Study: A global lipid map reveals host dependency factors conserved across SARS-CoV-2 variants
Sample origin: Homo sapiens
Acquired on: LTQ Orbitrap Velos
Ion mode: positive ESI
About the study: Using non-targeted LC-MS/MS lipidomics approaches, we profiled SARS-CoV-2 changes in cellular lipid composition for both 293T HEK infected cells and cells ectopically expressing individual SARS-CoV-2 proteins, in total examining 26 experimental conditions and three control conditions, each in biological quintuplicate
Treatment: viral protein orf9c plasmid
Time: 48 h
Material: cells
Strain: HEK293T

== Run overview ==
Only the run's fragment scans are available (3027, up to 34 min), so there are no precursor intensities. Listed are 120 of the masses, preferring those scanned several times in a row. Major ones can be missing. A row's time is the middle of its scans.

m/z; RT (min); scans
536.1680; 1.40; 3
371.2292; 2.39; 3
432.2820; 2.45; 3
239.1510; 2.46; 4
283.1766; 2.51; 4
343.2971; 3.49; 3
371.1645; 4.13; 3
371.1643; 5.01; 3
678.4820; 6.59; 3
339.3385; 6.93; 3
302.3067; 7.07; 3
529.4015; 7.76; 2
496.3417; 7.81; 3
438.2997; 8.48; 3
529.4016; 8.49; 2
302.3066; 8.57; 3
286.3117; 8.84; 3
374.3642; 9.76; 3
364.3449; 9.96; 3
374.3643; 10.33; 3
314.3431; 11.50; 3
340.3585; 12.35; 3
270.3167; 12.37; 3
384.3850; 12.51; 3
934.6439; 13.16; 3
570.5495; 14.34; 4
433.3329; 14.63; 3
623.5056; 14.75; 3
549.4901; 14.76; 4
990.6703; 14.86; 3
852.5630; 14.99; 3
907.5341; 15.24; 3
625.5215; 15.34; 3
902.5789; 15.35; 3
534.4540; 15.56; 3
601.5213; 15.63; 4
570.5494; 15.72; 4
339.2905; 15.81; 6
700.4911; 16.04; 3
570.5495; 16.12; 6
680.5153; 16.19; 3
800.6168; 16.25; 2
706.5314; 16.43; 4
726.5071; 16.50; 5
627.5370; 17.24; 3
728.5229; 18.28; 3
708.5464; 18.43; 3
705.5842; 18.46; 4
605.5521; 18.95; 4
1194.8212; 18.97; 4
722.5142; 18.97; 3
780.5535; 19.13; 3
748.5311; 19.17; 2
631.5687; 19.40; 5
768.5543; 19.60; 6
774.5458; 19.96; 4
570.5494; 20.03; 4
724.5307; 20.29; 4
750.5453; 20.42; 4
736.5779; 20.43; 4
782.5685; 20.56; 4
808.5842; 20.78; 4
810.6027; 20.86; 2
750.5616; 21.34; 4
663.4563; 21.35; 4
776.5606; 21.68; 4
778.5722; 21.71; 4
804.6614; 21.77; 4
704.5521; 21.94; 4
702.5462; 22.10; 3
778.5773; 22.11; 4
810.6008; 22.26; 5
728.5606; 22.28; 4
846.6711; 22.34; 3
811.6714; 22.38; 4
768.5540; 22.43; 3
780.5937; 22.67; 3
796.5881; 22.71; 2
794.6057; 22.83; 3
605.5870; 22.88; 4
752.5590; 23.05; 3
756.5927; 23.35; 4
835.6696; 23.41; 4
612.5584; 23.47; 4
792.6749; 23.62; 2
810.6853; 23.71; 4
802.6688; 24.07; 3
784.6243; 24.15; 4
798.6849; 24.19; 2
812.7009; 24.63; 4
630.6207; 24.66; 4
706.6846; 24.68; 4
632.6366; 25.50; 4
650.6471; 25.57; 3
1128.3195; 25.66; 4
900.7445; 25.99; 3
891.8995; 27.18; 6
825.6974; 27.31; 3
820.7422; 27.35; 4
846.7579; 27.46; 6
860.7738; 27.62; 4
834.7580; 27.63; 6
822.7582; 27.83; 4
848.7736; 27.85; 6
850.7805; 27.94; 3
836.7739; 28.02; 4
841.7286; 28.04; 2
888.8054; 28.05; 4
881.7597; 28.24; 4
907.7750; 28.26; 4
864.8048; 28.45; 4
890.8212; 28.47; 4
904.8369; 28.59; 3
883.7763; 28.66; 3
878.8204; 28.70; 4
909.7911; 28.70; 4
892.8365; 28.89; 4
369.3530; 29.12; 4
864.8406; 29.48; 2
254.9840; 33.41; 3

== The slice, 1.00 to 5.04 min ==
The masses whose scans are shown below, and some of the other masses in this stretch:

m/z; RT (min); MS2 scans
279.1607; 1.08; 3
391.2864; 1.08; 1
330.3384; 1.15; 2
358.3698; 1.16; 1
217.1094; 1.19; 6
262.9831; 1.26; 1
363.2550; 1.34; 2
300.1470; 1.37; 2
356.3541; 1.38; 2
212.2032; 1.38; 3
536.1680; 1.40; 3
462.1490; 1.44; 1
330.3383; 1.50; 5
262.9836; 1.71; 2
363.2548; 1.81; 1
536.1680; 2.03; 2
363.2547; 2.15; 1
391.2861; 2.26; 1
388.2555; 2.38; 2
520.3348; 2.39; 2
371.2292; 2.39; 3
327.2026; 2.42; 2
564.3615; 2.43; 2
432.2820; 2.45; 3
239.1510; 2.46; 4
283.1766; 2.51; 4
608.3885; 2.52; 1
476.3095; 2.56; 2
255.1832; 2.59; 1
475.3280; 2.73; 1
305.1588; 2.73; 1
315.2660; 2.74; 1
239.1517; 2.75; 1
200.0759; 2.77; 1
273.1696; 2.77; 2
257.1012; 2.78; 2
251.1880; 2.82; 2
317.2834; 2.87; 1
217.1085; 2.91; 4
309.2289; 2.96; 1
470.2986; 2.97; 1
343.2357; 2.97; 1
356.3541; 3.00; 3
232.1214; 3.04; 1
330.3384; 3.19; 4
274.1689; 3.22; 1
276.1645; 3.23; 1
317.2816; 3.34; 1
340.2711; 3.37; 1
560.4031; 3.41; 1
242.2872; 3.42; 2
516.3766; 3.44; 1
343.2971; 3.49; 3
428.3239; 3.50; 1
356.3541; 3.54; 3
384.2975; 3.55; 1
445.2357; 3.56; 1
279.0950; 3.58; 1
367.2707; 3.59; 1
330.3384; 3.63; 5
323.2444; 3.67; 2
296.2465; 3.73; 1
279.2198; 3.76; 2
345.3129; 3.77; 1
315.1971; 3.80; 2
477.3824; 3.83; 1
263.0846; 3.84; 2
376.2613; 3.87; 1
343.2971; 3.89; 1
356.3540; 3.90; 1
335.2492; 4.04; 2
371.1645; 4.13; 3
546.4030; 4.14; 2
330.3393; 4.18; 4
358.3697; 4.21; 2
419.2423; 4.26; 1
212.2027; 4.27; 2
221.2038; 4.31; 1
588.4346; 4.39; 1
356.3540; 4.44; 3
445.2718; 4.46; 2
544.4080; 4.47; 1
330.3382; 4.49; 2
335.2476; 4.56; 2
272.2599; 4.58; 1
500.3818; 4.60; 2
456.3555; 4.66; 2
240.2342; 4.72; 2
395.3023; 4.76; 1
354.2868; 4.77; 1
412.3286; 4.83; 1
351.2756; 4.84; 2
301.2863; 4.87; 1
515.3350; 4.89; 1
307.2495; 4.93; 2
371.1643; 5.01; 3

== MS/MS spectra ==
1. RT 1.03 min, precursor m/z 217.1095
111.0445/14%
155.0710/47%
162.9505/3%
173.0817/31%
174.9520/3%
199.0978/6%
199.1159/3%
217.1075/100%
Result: Precursor loses H2O to 199.0978. By mass alone: 173.0817 C8H13O4+, 155.0710 C8H11O3+, 111.0445 C6H7O2+. No confident formula. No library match.

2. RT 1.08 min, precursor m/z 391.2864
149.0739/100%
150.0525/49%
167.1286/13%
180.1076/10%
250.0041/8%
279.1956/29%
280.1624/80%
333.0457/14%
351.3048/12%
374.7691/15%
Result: Best ion formula, uncertain: C24H39O4+. This scan alone may not settle the call. Much of the strong signal is not assigned to this ion.

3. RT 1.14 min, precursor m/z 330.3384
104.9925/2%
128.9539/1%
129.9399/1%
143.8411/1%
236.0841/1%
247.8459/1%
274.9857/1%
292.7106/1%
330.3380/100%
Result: Best ion formula, uncertain: C20H44NO2+. This scan alone may not settle the call.

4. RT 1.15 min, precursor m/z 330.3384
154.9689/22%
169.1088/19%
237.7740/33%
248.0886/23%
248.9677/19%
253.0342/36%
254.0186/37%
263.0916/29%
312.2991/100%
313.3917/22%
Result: Best ion formula, uncertain: C20H44NO2+. This scan alone may not settle the call. Much of the strong signal is not assigned to this ion.

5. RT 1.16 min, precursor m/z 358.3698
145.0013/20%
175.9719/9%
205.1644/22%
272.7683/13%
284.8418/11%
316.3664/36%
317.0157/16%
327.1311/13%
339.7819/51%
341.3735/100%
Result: Best ion formula, uncertain: C22H48NO2+. This scan alone may not settle the call. Much of the strong signal is not assigned to this ion.

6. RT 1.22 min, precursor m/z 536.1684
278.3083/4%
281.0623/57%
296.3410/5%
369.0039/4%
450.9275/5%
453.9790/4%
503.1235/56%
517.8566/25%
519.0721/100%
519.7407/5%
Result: Likely siloxane background ion. This scan alone may not settle the call. Estimated probability 0.92.

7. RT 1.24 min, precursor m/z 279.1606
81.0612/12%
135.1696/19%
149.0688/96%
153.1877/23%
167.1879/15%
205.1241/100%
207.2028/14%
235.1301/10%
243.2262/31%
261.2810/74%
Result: Best ion formula, uncertain: C16H23O4+. This scan alone may not settle the call. Much of the strong signal is not assigned to this ion.

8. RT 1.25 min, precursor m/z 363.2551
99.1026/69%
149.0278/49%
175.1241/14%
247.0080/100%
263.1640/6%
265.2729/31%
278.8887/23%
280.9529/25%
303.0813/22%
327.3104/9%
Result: Best ion formula, uncertain: C22H35O4+. This scan alone may not settle the call. Much of the strong signal is not assigned to this ion.

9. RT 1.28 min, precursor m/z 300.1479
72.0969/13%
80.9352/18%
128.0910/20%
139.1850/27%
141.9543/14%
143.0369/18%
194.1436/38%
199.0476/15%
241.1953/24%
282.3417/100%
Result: Best ion formula, uncertain: C14H23ClN3O2+. This scan alone may not settle the call. Much of the strong signal is not assigned to this ion.

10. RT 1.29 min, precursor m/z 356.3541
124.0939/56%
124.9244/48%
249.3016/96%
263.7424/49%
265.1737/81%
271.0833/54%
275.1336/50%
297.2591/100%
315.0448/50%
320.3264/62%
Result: Best ion formula, uncertain: C22H46NO2+. Much of the strong signal is not assigned to this ion.

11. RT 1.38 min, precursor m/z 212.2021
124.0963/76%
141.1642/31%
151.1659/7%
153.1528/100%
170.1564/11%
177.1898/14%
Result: Best ion formula, uncertain: C13H26NO+. This scan alone may not settle the call. Estimated probability 0.62.
Assigned peaks: m/z 141.1642 C10H21+ (loss of C3H5NO)

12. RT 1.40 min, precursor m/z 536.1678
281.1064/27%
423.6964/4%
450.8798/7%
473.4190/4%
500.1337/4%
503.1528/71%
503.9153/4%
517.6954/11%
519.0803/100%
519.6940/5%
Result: Likely siloxane background ion. This scan alone may not settle the call. Estimated probability 0.93.

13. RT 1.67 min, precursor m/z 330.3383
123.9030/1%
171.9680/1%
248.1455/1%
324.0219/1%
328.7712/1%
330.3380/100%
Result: Best ion formula, uncertain: C20H44NO2+.

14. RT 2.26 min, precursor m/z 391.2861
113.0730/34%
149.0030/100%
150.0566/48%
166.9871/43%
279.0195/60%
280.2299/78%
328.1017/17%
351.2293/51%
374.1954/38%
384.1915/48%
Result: Best ion formula, uncertain: C24H39O4+. This scan alone may not settle the call. Much of the strong signal is not assigned to this ion.

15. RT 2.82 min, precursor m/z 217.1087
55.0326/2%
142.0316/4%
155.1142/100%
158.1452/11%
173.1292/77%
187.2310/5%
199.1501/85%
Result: Best ion formula, uncertain: C10H17O5+. This scan alone may not settle the call. Much of the strong signal is not assigned to this ion.

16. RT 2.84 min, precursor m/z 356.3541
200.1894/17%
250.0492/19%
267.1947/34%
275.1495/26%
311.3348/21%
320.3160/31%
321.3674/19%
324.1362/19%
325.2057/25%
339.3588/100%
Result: Best ion formula, uncertain: C22H46NO2+. Much of the strong signal is not assigned to this ion.

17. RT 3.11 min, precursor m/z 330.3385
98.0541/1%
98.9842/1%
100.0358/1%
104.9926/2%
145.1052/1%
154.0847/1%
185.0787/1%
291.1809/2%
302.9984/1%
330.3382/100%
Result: Best ion formula, uncertain: C20H44NO2+. This scan alone may not settle the call.

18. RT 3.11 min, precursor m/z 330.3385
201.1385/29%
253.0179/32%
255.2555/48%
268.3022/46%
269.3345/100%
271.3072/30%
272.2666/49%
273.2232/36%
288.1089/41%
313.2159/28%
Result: Best ion formula, uncertain: C20H44NO2+. This scan alone may not settle the call. Much of the strong signal is not assigned to this ion.

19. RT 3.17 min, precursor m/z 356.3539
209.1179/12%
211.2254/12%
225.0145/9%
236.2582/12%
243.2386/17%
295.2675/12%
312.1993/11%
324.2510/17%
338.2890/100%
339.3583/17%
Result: Best ion formula, uncertain: C22H46NO2+. Much of the strong signal is not assigned to this ion.

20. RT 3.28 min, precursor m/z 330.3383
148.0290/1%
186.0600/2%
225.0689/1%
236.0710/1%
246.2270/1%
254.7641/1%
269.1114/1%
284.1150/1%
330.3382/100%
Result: Best ion formula, uncertain: C20H44NO2+.

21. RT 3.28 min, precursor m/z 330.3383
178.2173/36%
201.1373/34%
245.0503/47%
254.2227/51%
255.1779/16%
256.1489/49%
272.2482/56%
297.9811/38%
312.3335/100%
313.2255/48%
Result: Best ion formula, uncertain: C20H44NO2+. This scan alone may not settle the call. Much of the strong signal is not assigned to this ion.

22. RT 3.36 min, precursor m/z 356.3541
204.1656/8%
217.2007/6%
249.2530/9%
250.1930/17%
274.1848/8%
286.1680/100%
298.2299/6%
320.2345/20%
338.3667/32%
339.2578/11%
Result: Best ion formula, uncertain: C22H46NO2+. Much of the strong signal is not assigned to this ion.

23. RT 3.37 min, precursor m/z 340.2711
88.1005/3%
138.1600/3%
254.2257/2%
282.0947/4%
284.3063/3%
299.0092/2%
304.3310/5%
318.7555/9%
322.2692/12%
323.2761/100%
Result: Best ion formula, uncertain: C16H38NO6+. This scan alone may not settle the call. Much of the strong signal is not assigned to this ion.

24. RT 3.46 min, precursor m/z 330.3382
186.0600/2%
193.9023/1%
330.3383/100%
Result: Composition C20H44NO2+; not identified further. This scan alone may not settle the call.

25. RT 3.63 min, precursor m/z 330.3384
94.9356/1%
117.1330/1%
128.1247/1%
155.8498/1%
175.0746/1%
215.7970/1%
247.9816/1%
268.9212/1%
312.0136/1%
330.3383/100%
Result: Best ion formula, uncertain: C20H44NO2+. This scan alone may not settle the call.

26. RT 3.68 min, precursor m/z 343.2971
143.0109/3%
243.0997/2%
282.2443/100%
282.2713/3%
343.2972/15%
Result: Best ion formula, uncertain: C19H39N2O3+. Estimated probability 0.78.
Structure candidates for C19H38N2O3 [M+H]+, most likely first: Lauramidopropyl betaine, CCCCCCCCCCCC(=O)NCCC[N+](C)(C)CC(=O)[O-]: 0.10 | not listed: 0.90
Assigned peaks: m/z 282.2443 C17H32NO2+ (loss of C2H7NO) | m/z 343.2972 precursor

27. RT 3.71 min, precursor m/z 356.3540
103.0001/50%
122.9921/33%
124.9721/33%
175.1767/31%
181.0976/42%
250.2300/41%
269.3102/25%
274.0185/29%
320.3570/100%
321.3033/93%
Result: Best ion formula, uncertain: C22H46NO2+. Much of the strong signal is not assigned to this ion.

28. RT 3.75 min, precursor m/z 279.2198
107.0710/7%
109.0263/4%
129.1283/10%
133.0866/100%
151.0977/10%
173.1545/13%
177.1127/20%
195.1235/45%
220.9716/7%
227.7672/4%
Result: By mass alone: 129.1283 C8H17O+. No confident formula. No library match.

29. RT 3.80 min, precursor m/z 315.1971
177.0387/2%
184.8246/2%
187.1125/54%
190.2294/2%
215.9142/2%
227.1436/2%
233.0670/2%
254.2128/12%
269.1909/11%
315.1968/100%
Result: [M+H]+ of C20H26O3, probably CC(C)c1ccc2c(c1)C(=O)CC1C(C)(C(=O)O)CCCC21C. Estimated probability 0.71. Likely class: Prenol lipids.
Structure candidates for C20H26O3 [M+H]+, most likely first: CC(C)c1ccc2c(c1)C(=O)CC1C(C)(C(=O)O)CCCC21C: 0.71 | CC(C)c1ccc2c(c1)CC(=O)C1C(C)(C(=O)O)CCCC21C: 0.06 | CC(C)c1ccc2c(c1)C(=O)CC1C(C)(OC=O)CCCC21C: 0.04 | CC(C)c1ccc2c(c1)C(=O)CC1(C)C(C(=O)O)CCCC21C: 0.03 | not listed: 0.16
Assigned peaks: m/z 187.1125 C13H15O+ (loss of C7H12O2) | m/z 269.1909 C19H25O+ (loss of CH2O2) | m/z 315.1968 precursor

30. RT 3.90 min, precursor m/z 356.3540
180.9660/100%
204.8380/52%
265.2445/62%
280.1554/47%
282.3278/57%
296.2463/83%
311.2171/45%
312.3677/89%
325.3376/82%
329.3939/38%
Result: Best ion formula, uncertain: C22H46NO2+. Much of the strong signal is not assigned to this ion.

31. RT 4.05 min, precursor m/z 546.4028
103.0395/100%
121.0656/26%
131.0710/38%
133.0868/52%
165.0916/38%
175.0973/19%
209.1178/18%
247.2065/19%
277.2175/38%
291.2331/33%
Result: Likely formula C29H52O8 ([M+NH4]+, ion C29H56NO8+). This scan alone may not settle the call. Estimated probability 0.78.
Structure candidates for C29H52O8 [M+NH4]+, most likely first: CCCCCCCCCc1ccc(OCCOCCOCCOCCOCCOCCOCCO)cc1: 0.25 | CCCCCCC(C)(C)c1ccc(OCCOCCOCCOCCOCCOCCOCCO)cc1: 0.19 | CC(C)CCCCCCc1ccc(OCCOCCOCCOCCOCCOCCOCCO)cc1: 0.03 | not listed: 0.53
Assigned peaks: m/z 103.0395 C4H7O3+ | m/z 121.0656 C8H9O+ | m/z 131.0710 C6H11O3+ | m/z 165.0916 C10H13O2+ | m/z 175.0973 C8H15O4+ | m/z 209.1178 C12H17O3+ | m/z 247.2065 C17H27O+ | m/z 277.2175 C18H29O2+ | m/z 291.2331 C19H31O2+

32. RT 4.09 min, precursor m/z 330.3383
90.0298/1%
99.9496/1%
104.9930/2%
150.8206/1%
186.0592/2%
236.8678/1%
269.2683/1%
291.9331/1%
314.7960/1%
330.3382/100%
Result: Best ion formula, uncertain: C20H44NO2+. This scan alone may not settle the call.

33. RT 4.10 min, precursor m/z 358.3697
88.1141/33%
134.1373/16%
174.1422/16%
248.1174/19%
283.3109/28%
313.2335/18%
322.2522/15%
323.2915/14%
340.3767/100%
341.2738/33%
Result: Best ion formula, uncertain: C22H48NO2+. This scan alone may not settle the call. Much of the strong signal is not assigned to this ion.

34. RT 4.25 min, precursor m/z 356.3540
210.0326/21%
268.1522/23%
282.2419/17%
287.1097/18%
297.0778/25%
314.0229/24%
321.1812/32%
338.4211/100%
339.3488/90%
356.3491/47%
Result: Composition C22H46NO2+; not identified further. This scan alone may not settle the call. Much of the strong signal is not assigned to this ion.

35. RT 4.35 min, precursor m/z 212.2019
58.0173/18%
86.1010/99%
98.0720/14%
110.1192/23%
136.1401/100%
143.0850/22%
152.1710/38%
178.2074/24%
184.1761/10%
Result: Best ion formula, uncertain: C13H26NO+. This scan alone may not settle the call. Much of the strong signal is not assigned to this ion.

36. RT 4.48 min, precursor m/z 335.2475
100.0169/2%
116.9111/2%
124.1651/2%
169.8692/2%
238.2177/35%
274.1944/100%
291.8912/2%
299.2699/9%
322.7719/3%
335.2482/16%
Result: Formula candidates: C17H36ClN2O2+, score 0.08. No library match.

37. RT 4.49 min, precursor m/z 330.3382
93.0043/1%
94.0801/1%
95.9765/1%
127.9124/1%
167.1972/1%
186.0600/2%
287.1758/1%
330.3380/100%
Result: Best ion formula, uncertain: C20H44NO2+.

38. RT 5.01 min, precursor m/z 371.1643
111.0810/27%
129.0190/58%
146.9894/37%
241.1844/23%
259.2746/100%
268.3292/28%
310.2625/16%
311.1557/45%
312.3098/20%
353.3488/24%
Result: By mass alone: 129.0190 C5H5O4+, 111.0810 C7H11O+. No confident formula. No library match.

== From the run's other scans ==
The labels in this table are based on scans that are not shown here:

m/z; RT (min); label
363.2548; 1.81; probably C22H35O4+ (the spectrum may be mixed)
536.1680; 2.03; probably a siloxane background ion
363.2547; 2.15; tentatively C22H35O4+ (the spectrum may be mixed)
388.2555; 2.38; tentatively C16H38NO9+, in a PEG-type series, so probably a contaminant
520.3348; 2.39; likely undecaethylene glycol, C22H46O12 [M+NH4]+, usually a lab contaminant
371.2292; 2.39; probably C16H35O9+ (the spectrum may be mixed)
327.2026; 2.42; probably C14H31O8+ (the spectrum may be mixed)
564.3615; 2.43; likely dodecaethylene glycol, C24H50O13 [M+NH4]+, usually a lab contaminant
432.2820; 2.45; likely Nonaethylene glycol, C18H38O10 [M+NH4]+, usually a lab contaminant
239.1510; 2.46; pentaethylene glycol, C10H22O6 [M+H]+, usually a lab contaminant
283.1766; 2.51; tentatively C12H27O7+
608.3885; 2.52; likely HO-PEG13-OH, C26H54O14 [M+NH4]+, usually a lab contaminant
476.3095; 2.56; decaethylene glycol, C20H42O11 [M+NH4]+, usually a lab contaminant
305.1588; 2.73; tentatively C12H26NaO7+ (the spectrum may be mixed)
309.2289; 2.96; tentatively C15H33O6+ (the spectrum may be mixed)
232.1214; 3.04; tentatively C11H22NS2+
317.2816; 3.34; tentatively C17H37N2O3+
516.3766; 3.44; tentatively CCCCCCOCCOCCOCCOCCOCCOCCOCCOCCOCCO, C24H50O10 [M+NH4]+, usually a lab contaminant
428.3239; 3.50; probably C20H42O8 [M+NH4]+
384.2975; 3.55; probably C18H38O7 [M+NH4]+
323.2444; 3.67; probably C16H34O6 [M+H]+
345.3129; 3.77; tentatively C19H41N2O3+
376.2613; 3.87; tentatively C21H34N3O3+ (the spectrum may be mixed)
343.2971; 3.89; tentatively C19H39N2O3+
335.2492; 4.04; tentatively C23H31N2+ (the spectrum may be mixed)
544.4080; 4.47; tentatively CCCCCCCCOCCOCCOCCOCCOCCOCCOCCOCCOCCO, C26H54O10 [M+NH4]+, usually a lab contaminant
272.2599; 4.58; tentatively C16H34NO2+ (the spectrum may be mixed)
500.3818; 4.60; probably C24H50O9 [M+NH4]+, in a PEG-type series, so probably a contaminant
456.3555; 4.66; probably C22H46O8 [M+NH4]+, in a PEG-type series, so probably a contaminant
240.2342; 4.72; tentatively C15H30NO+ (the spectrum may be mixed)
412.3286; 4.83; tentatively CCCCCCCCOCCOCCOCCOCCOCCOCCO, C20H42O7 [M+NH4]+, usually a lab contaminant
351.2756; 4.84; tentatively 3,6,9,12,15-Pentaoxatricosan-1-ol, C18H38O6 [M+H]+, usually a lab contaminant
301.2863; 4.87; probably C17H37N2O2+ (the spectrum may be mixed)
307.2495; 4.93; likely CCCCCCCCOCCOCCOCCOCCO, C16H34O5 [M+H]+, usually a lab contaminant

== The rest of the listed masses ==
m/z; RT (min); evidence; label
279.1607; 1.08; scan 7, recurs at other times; tentatively C16H23O4+ (the spectrum may be mixed) (perhaps background, or a peak's tail)
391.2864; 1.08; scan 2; tentatively C24H39O4+ (the spectrum may be mixed)
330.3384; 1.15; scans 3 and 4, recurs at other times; tentatively C20H44NO2+ (perhaps background, or a peak's tail)
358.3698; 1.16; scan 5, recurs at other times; tentatively C22H48NO2+ (the spectrum may be mixed) (perhaps background, or a peak's tail)
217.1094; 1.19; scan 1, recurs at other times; unknown (perhaps background, or a peak's tail)
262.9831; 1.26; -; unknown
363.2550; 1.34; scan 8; tentatively C22H35O4+ (the spectrum may be mixed)
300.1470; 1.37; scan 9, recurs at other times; tentatively C14H23ClN3O2+ (the spectrum may be mixed) (perhaps background, or a peak's tail)
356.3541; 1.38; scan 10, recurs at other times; tentatively C22H46NO2+ (the spectrum may be mixed) (perhaps background, or a peak's tail)
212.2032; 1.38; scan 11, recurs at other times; tentatively C13H26NO+ (perhaps background, or a peak's tail)
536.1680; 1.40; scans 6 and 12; probably a siloxane background ion
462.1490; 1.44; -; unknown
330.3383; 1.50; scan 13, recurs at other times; tentatively C20H44NO2+ (perhaps background, or a peak's tail)
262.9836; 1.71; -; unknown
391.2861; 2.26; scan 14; tentatively C24H39O4+ (the spectrum may be mixed)
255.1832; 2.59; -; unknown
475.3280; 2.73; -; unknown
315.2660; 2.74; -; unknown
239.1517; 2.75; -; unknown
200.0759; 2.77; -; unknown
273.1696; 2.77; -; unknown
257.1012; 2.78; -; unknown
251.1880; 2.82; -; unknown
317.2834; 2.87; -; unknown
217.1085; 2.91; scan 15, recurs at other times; tentatively C10H17O5+ (the spectrum may be mixed) (perhaps background, or a peak's tail)
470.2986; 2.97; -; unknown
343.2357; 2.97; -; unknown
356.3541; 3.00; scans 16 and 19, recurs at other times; tentatively C22H46NO2+ (the spectrum may be mixed) (perhaps background, or a peak's tail)
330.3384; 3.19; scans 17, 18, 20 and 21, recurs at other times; tentatively C20H44NO2+ (perhaps background, or a peak's tail)
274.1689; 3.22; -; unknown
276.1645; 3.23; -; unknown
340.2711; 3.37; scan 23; tentatively C16H38NO6+ (the spectrum may be mixed)
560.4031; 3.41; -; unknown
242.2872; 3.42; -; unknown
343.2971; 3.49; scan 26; tentatively C19H39N2O3+
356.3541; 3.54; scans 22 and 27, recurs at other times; tentatively C22H46NO2+ (the spectrum may be mixed) (perhaps background, or a peak's tail)
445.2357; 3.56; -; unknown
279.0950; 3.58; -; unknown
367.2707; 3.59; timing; probably [M+H]+ of the molecule that gives 384.2975 (C18H38O7)
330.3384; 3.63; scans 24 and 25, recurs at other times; probably C20H44NO2+ (perhaps background, or a peak's tail)
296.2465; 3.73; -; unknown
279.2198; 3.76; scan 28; unknown
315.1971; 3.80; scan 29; likely CC(C)c1ccc2c(c1)C(=O)CC1C(C)(C(=O)O)CCCC21C, C20H26O3 [M+H]+
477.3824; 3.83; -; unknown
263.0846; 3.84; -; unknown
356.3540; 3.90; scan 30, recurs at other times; tentatively C22H46NO2+ (the spectrum may be mixed) (perhaps background, or a peak's tail)
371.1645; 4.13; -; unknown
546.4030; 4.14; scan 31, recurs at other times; probably C29H52O8 [M+NH4]+ (perhaps background, or a peak's tail)
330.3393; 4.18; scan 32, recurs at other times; tentatively C20H44NO2+ (perhaps background, or a peak's tail)
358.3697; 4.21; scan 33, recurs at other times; tentatively C22H48NO2+ (the spectrum may be mixed) (perhaps background, or a peak's tail)
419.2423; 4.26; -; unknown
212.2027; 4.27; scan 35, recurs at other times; tentatively C13H26NO+ (the spectrum may be mixed) (perhaps background, or a peak's tail)
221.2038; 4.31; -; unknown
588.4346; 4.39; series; probably an ethoxylated polymer, one of a series 44.026 Da apart in neutral mass
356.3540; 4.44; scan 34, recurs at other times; probably C22H46NO2+ (the spectrum may be mixed) (perhaps background, or a peak's tail)
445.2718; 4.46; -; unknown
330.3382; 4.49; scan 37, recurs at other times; tentatively C20H44NO2+ (perhaps background, or a peak's tail)
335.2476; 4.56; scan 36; unknown
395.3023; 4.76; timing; probably [M+H]+ of the molecule that gives 412.3286 (tentatively CCCCCCCCOCCOCCOCCOCCOCCOCCO), usually a lab contaminant
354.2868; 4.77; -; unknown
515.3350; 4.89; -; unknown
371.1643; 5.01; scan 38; unknown

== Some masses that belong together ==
- At 3.55 min, 2 masses probably come from one molecule, C18H38O7: 384.2975 [M+NH4]+ and 367.2707 [M+H]+.
- At 4.83 min, 2 masses probably come from one molecule, tentatively CCCCCCCCOCCOCCOCCOCCOCCOCCO (C20H42O7), usually a lab contaminant: 412.3286 [M+NH4]+ and 395.3023 [M+H]+.